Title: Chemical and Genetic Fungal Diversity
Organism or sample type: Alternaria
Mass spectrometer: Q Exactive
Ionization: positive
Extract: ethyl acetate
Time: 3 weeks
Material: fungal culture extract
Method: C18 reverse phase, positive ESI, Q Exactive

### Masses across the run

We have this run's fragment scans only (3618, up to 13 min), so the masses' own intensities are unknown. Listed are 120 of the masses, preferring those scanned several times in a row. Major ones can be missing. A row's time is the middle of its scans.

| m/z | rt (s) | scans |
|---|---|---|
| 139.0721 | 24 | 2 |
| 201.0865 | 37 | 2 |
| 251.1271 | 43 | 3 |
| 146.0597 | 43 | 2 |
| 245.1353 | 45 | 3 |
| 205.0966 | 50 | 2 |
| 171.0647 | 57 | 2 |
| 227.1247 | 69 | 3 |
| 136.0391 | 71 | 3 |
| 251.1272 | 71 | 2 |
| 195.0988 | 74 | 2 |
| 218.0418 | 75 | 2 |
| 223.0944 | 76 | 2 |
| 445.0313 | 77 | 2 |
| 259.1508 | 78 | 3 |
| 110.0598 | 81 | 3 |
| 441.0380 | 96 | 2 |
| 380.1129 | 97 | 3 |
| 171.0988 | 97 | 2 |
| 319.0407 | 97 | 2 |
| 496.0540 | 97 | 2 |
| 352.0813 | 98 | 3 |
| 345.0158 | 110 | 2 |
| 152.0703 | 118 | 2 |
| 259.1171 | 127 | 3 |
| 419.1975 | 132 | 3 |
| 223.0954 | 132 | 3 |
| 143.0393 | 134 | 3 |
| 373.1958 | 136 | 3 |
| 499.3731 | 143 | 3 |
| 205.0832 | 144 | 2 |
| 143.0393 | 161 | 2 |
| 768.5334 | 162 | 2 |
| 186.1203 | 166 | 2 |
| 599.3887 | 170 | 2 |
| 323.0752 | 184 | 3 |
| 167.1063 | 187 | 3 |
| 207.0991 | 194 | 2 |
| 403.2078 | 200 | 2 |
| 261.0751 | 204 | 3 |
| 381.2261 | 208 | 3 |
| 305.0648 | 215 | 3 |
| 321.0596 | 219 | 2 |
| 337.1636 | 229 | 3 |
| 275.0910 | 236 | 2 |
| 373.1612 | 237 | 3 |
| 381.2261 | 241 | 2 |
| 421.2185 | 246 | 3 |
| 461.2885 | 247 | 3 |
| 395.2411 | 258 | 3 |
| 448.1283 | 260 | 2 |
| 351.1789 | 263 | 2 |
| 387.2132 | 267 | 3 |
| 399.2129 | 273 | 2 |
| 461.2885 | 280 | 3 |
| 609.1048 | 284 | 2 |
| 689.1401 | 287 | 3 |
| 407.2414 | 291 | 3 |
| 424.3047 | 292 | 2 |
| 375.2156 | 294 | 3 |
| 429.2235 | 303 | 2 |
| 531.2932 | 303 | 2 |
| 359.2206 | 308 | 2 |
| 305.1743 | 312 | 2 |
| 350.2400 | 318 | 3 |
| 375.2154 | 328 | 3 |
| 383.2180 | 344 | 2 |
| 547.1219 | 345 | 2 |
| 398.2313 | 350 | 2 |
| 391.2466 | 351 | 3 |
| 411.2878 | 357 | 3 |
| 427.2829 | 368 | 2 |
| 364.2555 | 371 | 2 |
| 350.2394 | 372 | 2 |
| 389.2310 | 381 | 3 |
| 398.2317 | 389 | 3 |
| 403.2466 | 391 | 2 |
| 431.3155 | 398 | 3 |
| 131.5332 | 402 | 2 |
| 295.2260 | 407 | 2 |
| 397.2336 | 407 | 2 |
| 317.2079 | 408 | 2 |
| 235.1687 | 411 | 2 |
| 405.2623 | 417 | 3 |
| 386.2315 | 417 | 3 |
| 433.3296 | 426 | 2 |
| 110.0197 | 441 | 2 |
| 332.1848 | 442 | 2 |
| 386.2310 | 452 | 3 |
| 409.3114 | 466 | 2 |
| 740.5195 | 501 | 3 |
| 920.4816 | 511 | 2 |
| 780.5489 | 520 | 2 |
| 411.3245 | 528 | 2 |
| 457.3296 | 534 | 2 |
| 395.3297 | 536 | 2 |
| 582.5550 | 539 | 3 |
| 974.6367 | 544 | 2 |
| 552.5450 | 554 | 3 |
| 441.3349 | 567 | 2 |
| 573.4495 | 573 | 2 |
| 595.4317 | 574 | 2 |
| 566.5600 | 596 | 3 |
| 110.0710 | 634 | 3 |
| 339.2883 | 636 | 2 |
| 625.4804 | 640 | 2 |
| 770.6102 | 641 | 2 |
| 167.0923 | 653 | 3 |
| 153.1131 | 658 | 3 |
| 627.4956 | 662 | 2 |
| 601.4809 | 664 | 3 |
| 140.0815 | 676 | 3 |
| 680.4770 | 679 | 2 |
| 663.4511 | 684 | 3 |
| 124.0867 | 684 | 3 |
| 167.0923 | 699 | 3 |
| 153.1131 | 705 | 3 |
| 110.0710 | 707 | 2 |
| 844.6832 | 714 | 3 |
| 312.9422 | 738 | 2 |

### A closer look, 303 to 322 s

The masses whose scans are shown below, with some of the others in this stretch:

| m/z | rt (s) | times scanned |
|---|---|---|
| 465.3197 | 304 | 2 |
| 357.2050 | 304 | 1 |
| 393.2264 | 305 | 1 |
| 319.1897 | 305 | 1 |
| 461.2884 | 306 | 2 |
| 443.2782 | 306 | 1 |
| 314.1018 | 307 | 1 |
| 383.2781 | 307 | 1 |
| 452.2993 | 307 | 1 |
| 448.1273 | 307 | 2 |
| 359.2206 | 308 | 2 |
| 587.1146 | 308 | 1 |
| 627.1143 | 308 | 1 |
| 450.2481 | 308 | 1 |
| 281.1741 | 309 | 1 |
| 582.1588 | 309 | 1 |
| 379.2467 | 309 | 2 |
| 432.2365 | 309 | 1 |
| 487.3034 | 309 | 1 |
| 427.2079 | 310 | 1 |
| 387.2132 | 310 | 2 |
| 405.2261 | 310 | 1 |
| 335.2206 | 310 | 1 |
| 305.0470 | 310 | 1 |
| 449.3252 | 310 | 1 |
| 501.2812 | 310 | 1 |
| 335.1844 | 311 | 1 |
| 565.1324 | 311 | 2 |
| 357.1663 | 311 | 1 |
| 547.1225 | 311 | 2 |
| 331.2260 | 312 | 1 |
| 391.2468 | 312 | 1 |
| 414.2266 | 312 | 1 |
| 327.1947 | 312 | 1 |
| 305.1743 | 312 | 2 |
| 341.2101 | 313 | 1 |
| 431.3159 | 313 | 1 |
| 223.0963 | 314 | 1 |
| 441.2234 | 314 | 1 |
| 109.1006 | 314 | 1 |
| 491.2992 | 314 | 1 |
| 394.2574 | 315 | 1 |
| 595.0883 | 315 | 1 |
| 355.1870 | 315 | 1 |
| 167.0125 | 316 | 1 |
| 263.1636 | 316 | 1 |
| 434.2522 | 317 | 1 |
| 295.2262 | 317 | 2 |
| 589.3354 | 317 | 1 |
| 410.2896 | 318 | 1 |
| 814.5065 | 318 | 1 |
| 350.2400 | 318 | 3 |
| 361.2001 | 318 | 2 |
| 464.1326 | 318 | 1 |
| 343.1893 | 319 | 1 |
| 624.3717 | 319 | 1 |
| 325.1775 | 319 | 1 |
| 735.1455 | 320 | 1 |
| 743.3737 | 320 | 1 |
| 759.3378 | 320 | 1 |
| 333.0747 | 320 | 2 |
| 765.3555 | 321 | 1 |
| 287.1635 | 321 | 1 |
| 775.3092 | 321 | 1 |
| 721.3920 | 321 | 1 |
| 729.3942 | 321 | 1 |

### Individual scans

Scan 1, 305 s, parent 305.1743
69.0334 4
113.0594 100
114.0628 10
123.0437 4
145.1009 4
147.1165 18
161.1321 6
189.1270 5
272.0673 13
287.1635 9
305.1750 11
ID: Ion formula C18H25O4+; adduct and structure open. Estimated probability 1.00.
Fragment ions:
  305.1750 = C18H25O4+ (precursor)
  287.1635 = C18H23O3+
  189.1270 = C13H17O+
  161.1321 = C12H17+
  147.1165 = C11H15+
  145.1009 = C11H13+
  123.0437 = C7H7O2+
  113.0594 = C6H9O2+
  69.0334 = C4H5O+

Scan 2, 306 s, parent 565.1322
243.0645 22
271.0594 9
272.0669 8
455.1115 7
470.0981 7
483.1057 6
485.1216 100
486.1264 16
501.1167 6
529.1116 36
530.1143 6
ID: Ion C29H25O12+, likely [M+H]+ of C29H24O12; structure open. Estimated probability 0.99.
Possible structures for C29H24O12 [M+H]+ (probability):
  0.13 COc1cc(O)c(C(=O)O)c(-c2c(C)cc(O)c(O)c2-c2c(O)c(O)cc(C)c2-c2cc(O)cc(O)c2C(=O)O)c1 (in silico)
  0.87 something else
Fragment ions:
  529.1116 = C29H21O10+
  501.1167 = C28H21O9+
  485.1216 = C28H21O8+
  483.1057 = C28H19O8+
  455.1115 = C27H19O7+
  271.0594 = C15H11O5+
  243.0645 = C14H11O4+

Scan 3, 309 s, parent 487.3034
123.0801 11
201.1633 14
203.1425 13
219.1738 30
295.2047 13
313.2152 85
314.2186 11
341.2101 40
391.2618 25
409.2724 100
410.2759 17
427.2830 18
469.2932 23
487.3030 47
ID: Ion formula C29H43O6+; adduct and structure open. Estimated probability 1.00.
Fragment ions:
  487.3030 = C29H43O6+ (precursor)
  469.2932 = C29H41O5+
  427.2830 = C27H39O4+
  409.2724 = C27H37O3+
  391.2618 = C27H35O2+
  341.2101 = C22H29O3+
  313.2152 = C21H29O2+
  295.2047 = C21H27O+
  219.1738 = C15H23O+
  203.1425 = C14H19O+
  201.1633 = C15H21+
  123.0801 = C8H11O+

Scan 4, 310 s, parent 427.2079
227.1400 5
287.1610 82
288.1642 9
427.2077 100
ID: Ion C23H32NaO6+, likely [M+Na]+ of C23H32O6; structure open. Estimated probability 0.91.
Fragment ions:
  427.2077 = C23H32NaO6+ (precursor)
  287.1610 = C16H24NaO3+
  227.1400 = C14H20NaO+

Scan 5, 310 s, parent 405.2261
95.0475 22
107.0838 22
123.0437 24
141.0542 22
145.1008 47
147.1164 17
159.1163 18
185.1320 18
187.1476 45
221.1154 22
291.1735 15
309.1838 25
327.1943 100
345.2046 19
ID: Elutes with scan 4, and the two masses fit one molecule, C23H32O6, as [M+Na]+ there and [M+H]+ here. That would make the ion C23H33O6+.
Fragment ions:
  345.2046 = C21H29O4+
  327.1943 = C21H27O3+
  309.1838 = C21H25O2+
  291.1735 = C21H23O+
  187.1476 = C14H19+
  185.1320 = C14H17+
  159.1163 = C12H15+
  147.1164 = C11H15+
  145.1008 = C11H13+
  141.0542 = C7H9O3+
  123.0437 = C7H7O2+

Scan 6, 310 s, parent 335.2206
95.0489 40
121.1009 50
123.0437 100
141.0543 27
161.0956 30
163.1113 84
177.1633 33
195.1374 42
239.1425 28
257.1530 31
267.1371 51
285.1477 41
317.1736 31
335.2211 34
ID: Ion formula C20H31O4+; adduct and structure open. Estimated probability 0.99.
Fragment ions:
  335.2211 = C20H31O4+ (precursor)
  257.1530 = C17H21O2+
  239.1425 = C17H19O+
  195.1374 = C12H19O2+
  177.1633 = C13H21+
  163.1113 = C11H15O+
  161.0956 = C11H13O+
  141.0543 = C7H9O3+
  123.0437 = C7H7O2+
  95.0489 = C6H7O+

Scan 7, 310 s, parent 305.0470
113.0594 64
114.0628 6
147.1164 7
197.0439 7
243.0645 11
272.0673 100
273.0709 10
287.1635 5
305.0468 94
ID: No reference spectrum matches. Candidate ion formulas, none certain: C15H13O5S+, score 0.90. Top candidate: [M+H]+ of C15H12O5S. Assuming C15H13O5S+: assigned ions: 243.0645 C14H11O4+, 197.0439 C9H9O5+.

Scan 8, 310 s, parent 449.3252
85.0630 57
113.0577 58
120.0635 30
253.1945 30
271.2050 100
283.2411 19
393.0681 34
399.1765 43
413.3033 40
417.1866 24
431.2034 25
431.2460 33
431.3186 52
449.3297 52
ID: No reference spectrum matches. Formula: undetermined. Neutral losses: 2 H2O to 413.3033.

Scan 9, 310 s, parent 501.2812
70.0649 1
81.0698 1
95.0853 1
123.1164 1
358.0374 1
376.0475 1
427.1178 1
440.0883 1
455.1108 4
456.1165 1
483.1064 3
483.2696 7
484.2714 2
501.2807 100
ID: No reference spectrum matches. Formula: undetermined. By mass alone: 123.1164 C9H15+, 95.0853 C7H11+, 81.0698 C6H9+, 70.0649 C4H8N+.

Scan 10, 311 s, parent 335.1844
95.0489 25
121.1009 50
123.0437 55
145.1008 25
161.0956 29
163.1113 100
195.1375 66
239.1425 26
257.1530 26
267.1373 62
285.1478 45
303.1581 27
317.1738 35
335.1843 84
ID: Ion formula C19H27O5+; adduct and structure open. Estimated probability 1.00.
Fragment ions:
  335.1843 = C19H27O5+ (precursor)
  317.1738 = C19H25O4+
  303.1581 = C18H23O4+
  285.1478 = C18H21O3+
  267.1373 = C18H19O2+
  257.1530 = C17H21O2+
  239.1425 = C17H19O+
  195.1375 = C12H19O2+
  163.1113 = C11H15O+
  161.0956 = C11H13O+
  145.1008 = C11H13+
  123.0437 = C7H7O2+
  95.0489 = C6H7O+

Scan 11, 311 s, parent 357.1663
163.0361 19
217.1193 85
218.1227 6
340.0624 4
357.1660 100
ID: Ion C19H26NaO5+, likely [M+Na]+ of C19H26O5; structure open. Estimated probability 0.89.
Fragment ions:
  357.1660 = C19H26NaO5+ (precursor)
  217.1193 = C12H18NaO2+
  163.0361 = C7H8NaO3+

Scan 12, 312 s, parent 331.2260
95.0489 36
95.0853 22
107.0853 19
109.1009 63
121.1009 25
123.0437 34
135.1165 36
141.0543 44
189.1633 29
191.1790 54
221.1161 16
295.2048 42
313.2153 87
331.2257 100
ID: Ion formula C21H31O3+; adduct and structure open. Estimated probability 1.00.
Fragment ions:
  331.2257 = C21H31O3+ (precursor)
  313.2153 = C21H29O2+
  295.2048 = C21H27O+
  221.1161 = C13H17O3+
  191.1790 = C14H23+
  189.1633 = C14H21+
  141.0543 = C7H9O3+
  135.1165 = C10H15+
  123.0437 = C7H7O2+
  109.1009 = C8H13+
  107.0853 = C8H11+
  95.0853 = C7H11+
  95.0489 = C6H7O+

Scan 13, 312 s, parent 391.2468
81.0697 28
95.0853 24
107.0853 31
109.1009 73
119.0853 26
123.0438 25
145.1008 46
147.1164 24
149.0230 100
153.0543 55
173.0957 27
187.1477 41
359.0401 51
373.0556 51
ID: Ion formula C23H35O5+; adduct and structure open. Estimated probability 1.00. Likely class: Prenol lipids.
Fragment ions:
  187.1477 = C14H19+
  173.0957 = C12H13O+
  153.0543 = C8H9O3+
  149.0230 = C8H5O3+
  147.1164 = C11H15+
  145.1008 = C11H13+
  123.0438 = C7H7O2+
  119.0853 = C9H11+
  109.1009 = C8H13+
  107.0853 = C8H11+
  95.0853 = C7H11+
  81.0697 = C6H9+

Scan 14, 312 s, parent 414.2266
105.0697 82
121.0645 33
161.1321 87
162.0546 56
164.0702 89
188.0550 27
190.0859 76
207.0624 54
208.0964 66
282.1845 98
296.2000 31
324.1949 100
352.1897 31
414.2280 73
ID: Ion formula C24H32NO5+; adduct and structure open. Estimated probability 0.99.
Fragment ions:
  414.2280 = C24H32NO5+ (precursor)
  352.1897 = C22H26NO3+
  324.1949 = C21H26NO2+
  296.2000 = C20H26NO+
  282.1845 = C19H24NO+
  208.0964 = C11H14NO3+
  190.0859 = C11H12NO2+
  188.0550 = C7H10NO5+
  164.0702 = C9H10NO2+
  162.0546 = C9H8NO2+
  161.1321 = C12H17+
  121.0645 = C8H9O+
  105.0697 = C8H9+

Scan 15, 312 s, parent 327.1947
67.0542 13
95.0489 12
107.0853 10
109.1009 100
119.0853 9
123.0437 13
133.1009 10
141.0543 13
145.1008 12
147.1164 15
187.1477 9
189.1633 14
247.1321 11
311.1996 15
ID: Ion formula C21H27O3+; adduct and structure open. Estimated probability 1.00. Likely class: Prenol lipids.
Fragment ions:
  247.1321 = C15H19O3+
  189.1633 = C14H21+
  187.1477 = C14H19+
  147.1164 = C11H15+
  145.1008 = C11H13+
  141.0543 = C7H9O3+
  133.1009 = C10H13+
  123.0437 = C7H7O2+
  119.0853 = C9H11+
  109.1009 = C8H13+
  107.0853 = C8H11+
  95.0489 = C6H7O+
  67.0542 = C5H7+

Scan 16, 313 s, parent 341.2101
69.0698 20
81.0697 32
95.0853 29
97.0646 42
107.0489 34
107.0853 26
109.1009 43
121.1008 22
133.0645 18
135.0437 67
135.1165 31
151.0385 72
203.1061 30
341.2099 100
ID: Ion formula C22H29O3+; adduct and structure open. Estimated probability 1.00.
Fragment ions:
  341.2099 = C22H29O3+ (precursor)
  203.1061 = C13H15O2+
  151.0385 = C8H7O3+
  135.1165 = C10H15+
  135.0437 = C8H7O2+
  133.0645 = C9H9O+
  109.1009 = C8H13+
  107.0853 = C8H11+
  107.0489 = C7H7O+
  97.0646 = C6H9O+
  95.0853 = C7H11+
  81.0697 = C6H9+
  69.0698 = C5H9+

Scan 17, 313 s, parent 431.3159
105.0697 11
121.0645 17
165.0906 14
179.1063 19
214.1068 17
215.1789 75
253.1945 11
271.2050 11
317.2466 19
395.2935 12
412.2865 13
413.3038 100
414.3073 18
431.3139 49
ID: Ion C27H43O4+, likely [M+H]+ of C27H42O4; structure open. Estimated probability 0.74.
Possible structures for C27H42O4 [M+H]+ (probability):
  0.08 Hecogenin, CC1CCC2(OC1)OC1CC3C4CCC5CC(O)CCC5(C)C4CC(=O)C3(C)C1C2C
  0.05 CC1CCC2(OC1)OC1CC3C4CCC5CCCCC5(C)C4CC(=O)C3(C)C1C2CO
  0.05 CC1CCC2(OC1)OC1C(=O)C3C4CCC5CCCCC5(C)C4CCC3(C)C1C2CO
  0.05 CC1CCC2(OC1)OC1CC3C4CCC5CC(O)CCC5(C)C4C(=O)CC3(C)C1C2C
  0.04 CC1CCC2(OC1)OC1CC3C4CCC5CCCCC5(C)C4C(=O)CC3(C)C1C2CO
  0.73 something else
Fragment ions:
  431.3139 = C27H43O4+ (precursor)
  413.3038 = C27H41O3+
  395.2935 = C27H39O2+
  317.2466 = C21H33O2+
  271.2050 = C19H27O+
  253.1945 = C19H25+
  215.1789 = C16H23+
  179.1063 = C11H15O2+
  165.0906 = C10H13O2+
  121.0645 = C8H9O+
  105.0697 = C8H9+

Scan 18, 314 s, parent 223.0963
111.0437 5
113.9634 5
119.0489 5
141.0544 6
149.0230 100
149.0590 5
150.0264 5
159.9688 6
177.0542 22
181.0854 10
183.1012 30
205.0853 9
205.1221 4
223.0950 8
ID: [M+H]+ of C12H14O4; best candidate, uncertain: Diethyl phthalate, CCOC(=O)c1ccccc1C(=O)OCC. Estimated probability 0.65.
Possible structures for C12H14O4 [M+H]+ (probability):
  0.65 Diethyl phthalate, CCOC(=O)c1ccccc1C(=O)OCC
  0.35 something else
Fragment ions:
  223.0950 = C12H15O4+ (precursor)
  205.0853 = C12H13O3+
  181.0854 = C10H13O3+
  177.0542 = C10H9O3+
  149.0590 = C9H9O2+
  149.0230 = C8H5O3+
  141.0544 = C7H9O3+
  119.0489 = C8H7O+
  111.0437 = C6H7O2+

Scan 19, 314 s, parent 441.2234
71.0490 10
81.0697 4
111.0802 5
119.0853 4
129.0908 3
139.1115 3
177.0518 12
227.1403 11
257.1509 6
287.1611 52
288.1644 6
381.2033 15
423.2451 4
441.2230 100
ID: Ion C24H34NaO6+, likely [M+Na]+ of C24H34O6; structure open. Estimated probability 0.96.
Fragment ions:
  441.2230 = C24H34NaO6+ (precursor)
  381.2033 = C22H30NaO4+
  287.1611 = C16H24NaO3+
  257.1509 = C15H22NaO2+
  227.1403 = C14H20NaO+
  177.0518 = C8H10NaO3+
  139.1115 = C9H15O+
  129.0908 = C7H13O2+
  119.0853 = C9H11+
  111.0802 = C7H11O+
  81.0697 = C6H9+
  71.0490 = C4H7O+

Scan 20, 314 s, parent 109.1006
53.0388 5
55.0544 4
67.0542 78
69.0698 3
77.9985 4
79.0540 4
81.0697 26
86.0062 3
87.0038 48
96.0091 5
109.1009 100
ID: Ion formula C8H13+; adduct and structure open. Estimated probability 1.00.
Fragment ions:
  109.1009 = C8H13+ (precursor)
  81.0697 = C6H9+
  79.0540 = C6H7+
  69.0698 = C5H9+
  67.0542 = C5H7+
  55.0544 = C4H7+
  53.0388 = C4H5+

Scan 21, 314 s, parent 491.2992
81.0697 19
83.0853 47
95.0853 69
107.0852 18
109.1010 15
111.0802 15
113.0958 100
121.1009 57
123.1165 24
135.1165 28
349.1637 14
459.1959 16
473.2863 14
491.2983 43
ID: Ion formula C28H43O7+; adduct and structure open. Estimated probability 0.93.
Fragment ions:
  491.2983 = C28H43O7+ (precursor)
  349.1637 = C19H25O6+
  135.1165 = C10H15+
  123.1165 = C9H15+
  113.0958 = C7H13O+
  111.0802 = C7H11O+
  109.1010 = C8H13+
  107.0852 = C8H11+
  95.0853 = C7H11+
  83.0853 = C6H11+
  81.0697 = C6H9+

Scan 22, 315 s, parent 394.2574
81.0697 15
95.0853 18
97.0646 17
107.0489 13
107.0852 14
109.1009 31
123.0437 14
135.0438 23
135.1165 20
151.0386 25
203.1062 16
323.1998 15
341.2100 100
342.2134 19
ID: Ion C22H36NO5+, likely [M+NH4]+ of C22H32O5; structure open. Estimated probability 0.99.
Fragment ions:
  341.2100 = C22H29O3+
  323.1998 = C22H27O2+
  203.1062 = C13H15O2+
  151.0386 = C8H7O3+
  135.1165 = C10H15+
  135.0438 = C8H7O2+
  123.0437 = C7H7O2+
  109.1009 = C8H13+
  107.0852 = C8H11+
  107.0489 = C7H7O+
  97.0646 = C6H9O+
  95.0853 = C7H11+
  81.0697 = C6H9+

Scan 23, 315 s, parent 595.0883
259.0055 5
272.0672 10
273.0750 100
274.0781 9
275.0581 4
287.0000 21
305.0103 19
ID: Tentative composition C29H23O12S+. Estimated probability 0.60.
Fragment ions:
  305.0103 = C14H9O6S+
  273.0750 = C15H13O5+
  259.0055 = C13H7O4S+

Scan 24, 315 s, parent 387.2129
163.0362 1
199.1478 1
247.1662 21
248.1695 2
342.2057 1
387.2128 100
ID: Ion C21H32NaO5+, likely [M+Na]+ of C21H32O5; structure open. Estimated probability 0.97.
Possible structures for C21H32O5 [M+Na]+ (probability):
  0.21 Talarolutin B, CC1CC(=O)C2=C(O1)OC1(C)CCC3C(C)(C)C(O)CC(O)C3(C)C1C2
  0.11 Tricycloalternarene 6a, CC(CCC(O)C(C)(C)O)C1=CCC2(C)OC3=C(CC12)C(=O)CCC3O
  0.11 Tricycloalternarene E, CC(CO)CCCC(C)C1=CCC2(C)OC3=C(CC12O)C(=O)C(O)CC3
  0.08 Tricycloalternarene 6b, CC(CCC(O)C(C)(C)O)C1=CCC2(C)OC3=C(CC12)C(=O)C(O)CC3
  0.49 something else
Fragment ions:
  387.2128 = C21H32NaO5+ (precursor)
  247.1662 = C14H24NaO2+
  199.1478 = C15H19+
  163.0362 = C7H8NaO3+

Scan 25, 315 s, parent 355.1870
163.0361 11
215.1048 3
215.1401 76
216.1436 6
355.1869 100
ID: Ion C20H28NaO4+, likely [M+Na]+ of C20H28O4; structure open. Estimated probability 0.97.
Fragment ions:
  355.1869 = C20H28NaO4+ (precursor)
  215.1401 = C13H20NaO+
  163.0361 = C7H8NaO3+

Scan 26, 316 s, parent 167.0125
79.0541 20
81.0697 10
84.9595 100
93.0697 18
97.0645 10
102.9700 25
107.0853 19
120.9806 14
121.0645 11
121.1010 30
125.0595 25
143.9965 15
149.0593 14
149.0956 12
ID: Likely inorganic or metal-containing ion. This scan alone may not settle the call. Estimated probability 0.78.

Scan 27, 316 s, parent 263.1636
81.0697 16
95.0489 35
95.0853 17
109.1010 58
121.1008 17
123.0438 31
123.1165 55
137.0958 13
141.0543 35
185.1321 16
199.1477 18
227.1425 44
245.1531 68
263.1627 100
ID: Ion C16H23O3+, likely [M+H]+ of C16H22O3; structure open. Estimated probability 0.84.
Fragment ions:
  263.1627 = C16H23O3+ (precursor)
  245.1531 = C16H21O2+
  227.1425 = C16H19O+
  199.1477 = C15H19+
  185.1321 = C14H17+
  141.0543 = C7H9O3+
  137.0958 = C9H13O+
  123.1165 = C9H15+
  123.0438 = C7H7O2+
  109.1010 = C8H13+
  95.0853 = C7H11+
  95.0489 = C6H7O+
  81.0697 = C6H9+

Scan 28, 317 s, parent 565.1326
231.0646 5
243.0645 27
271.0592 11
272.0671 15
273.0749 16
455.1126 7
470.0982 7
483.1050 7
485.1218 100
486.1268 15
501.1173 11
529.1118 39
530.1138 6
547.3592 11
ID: Ion C29H25O12+, likely [M+H]+ of C29H24O12; structure open. Estimated probability 0.97.
Possible structures for C29H24O12 [M+H]+ (probability):
  0.13 COc1cc(O)c(C(=O)O)c(-c2c(C)cc(O)c(O)c2-c2c(O)c(O)cc(C)c2-c2cc(O)cc(O)c2C(=O)O)c1 (in silico)
  0.87 something else
Fragment ions:
  529.1118 = C29H21O10+
  501.1173 = C28H21O9+
  485.1218 = C28H21O8+
  483.1050 = C28H19O8+
  455.1126 = C27H19O7+
  273.0749 = C15H13O5+
  272.0671 = C15H12O5+•
  271.0592 = C15H11O5+
  243.0645 = C14H11O4+
  231.0646 = C13H11O4+

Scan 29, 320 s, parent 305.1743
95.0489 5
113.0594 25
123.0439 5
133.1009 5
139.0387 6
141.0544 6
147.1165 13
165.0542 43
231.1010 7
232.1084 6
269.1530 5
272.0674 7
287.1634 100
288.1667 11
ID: Ion formula C18H25O4+; adduct and structure open. Estimated probability 1.00.
Fragment ions:
  287.1634 = C18H23O3+
  269.1530 = C18H21O2+
  231.1010 = C14H15O3+
  165.0542 = C9H9O3+
  147.1165 = C11H15+
  141.0544 = C7H9O3+
  139.0387 = C7H7O3+
  133.1009 = C10H13+
  123.0439 = C7H7O2+
  113.0594 = C6H9O2+
  95.0489 = C6H7O+

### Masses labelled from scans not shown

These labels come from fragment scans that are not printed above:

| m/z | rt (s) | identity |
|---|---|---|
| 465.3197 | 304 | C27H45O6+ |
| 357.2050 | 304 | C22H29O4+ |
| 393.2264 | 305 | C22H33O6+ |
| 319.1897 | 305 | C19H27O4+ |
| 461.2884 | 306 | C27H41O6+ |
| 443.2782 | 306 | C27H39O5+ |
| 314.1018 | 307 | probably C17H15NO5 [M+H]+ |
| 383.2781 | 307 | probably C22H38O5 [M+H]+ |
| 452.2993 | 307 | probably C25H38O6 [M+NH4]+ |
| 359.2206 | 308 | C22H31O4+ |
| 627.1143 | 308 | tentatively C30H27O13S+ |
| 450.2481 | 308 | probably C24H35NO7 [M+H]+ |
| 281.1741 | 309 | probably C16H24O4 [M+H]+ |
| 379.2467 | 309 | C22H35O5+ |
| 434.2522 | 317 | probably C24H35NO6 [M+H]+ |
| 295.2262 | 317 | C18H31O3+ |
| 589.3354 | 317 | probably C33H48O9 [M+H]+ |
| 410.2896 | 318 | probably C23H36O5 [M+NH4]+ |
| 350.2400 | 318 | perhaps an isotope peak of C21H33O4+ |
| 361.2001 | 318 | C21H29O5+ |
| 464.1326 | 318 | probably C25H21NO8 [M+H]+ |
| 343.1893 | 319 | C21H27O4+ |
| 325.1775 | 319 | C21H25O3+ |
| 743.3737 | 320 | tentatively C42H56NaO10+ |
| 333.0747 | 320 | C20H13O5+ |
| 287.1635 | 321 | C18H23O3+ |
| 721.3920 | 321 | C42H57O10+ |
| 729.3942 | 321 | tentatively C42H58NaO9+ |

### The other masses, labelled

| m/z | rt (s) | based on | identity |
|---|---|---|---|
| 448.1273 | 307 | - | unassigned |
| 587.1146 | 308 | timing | probably [M+Na]+ of the molecule that gives 565.1324 (C29H24O12) |
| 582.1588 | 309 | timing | probably [M+NH4]+ of the molecule that gives 565.1324 (C29H24O12) |
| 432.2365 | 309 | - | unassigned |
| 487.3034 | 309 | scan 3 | C29H43O6+ |
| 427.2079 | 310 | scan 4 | probably C23H32O6 [M+Na]+ |
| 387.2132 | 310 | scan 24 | probably C21H32O5 [M+Na]+ |
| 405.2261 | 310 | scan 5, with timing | probably [M+H]+ of the molecule that gives 427.2079 (C23H32O6) |
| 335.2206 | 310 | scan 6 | C20H31O4+ |
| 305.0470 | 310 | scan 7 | unassigned |
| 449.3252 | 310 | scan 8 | unassigned |
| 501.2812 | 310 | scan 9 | unassigned |
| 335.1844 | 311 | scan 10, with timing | probably [M+H]+ of the molecule that gives 357.1663 (C19H26O5) |
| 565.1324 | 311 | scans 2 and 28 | probably C29H24O12 [M+H]+ |
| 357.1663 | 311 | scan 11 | probably C19H26O5 [M+Na]+ |
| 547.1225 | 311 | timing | probably [M+H-H2O]+ of the molecule that gives 565.1324 (C29H24O12) |
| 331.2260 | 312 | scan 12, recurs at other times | C21H31O3+ (perhaps background, or a peak's tail) |
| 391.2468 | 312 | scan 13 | C23H35O5+ |
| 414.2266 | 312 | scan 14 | C24H32NO5+ |
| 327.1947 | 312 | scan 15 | C21H27O3+ |
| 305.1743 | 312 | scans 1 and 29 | C18H25O4+ |
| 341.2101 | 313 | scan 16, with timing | probably [M+H-2H2O]+ of the molecule that gives 394.2574 (C22H32O5) |
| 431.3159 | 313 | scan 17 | probably C27H42O4 [M+H]+ |
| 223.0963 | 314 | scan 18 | tentatively Diethyl phthalate, C12H14O4 [M+H]+, usually a lab contaminant |
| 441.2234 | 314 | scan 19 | probably C24H34O6 [M+Na]+ |
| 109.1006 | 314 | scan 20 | C8H13+ |
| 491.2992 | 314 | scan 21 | C28H43O7+ |
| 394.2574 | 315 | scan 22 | probably C22H32O5 [M+NH4]+ |
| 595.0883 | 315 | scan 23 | tentatively C29H23O12S+ |
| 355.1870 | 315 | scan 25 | probably C20H28O4 [M+Na]+ |
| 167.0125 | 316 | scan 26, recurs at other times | probably an inorganic or metal-containing ion (perhaps background, or a peak's tail) |
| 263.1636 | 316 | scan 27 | probably C16H22O3 [M+H]+ |
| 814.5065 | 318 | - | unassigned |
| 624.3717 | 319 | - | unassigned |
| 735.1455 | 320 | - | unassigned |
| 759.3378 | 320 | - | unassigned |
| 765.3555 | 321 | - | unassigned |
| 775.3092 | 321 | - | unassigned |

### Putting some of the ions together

- At 310 s, 2 masses probably come from one molecule, C23H32O6: 427.2079 [M+Na]+ and 405.2261 [M+H]+.
- At 311 s, 4 masses probably come from one molecule, C29H24O12: 565.1324 [M+H]+, 587.1146 [M+Na]+, 582.1588 [M+NH4]+ and 547.1225 [M+H-H2O]+.
- At 311 s, 2 masses probably come from one molecule, C19H26O5: 357.1663 [M+Na]+ and 335.1844 [M+H]+.
- At 315 s, 2 masses probably come from one molecule, C22H32O5: 394.2574 [M+NH4]+ and 341.2101 [M+H-2H2O]+.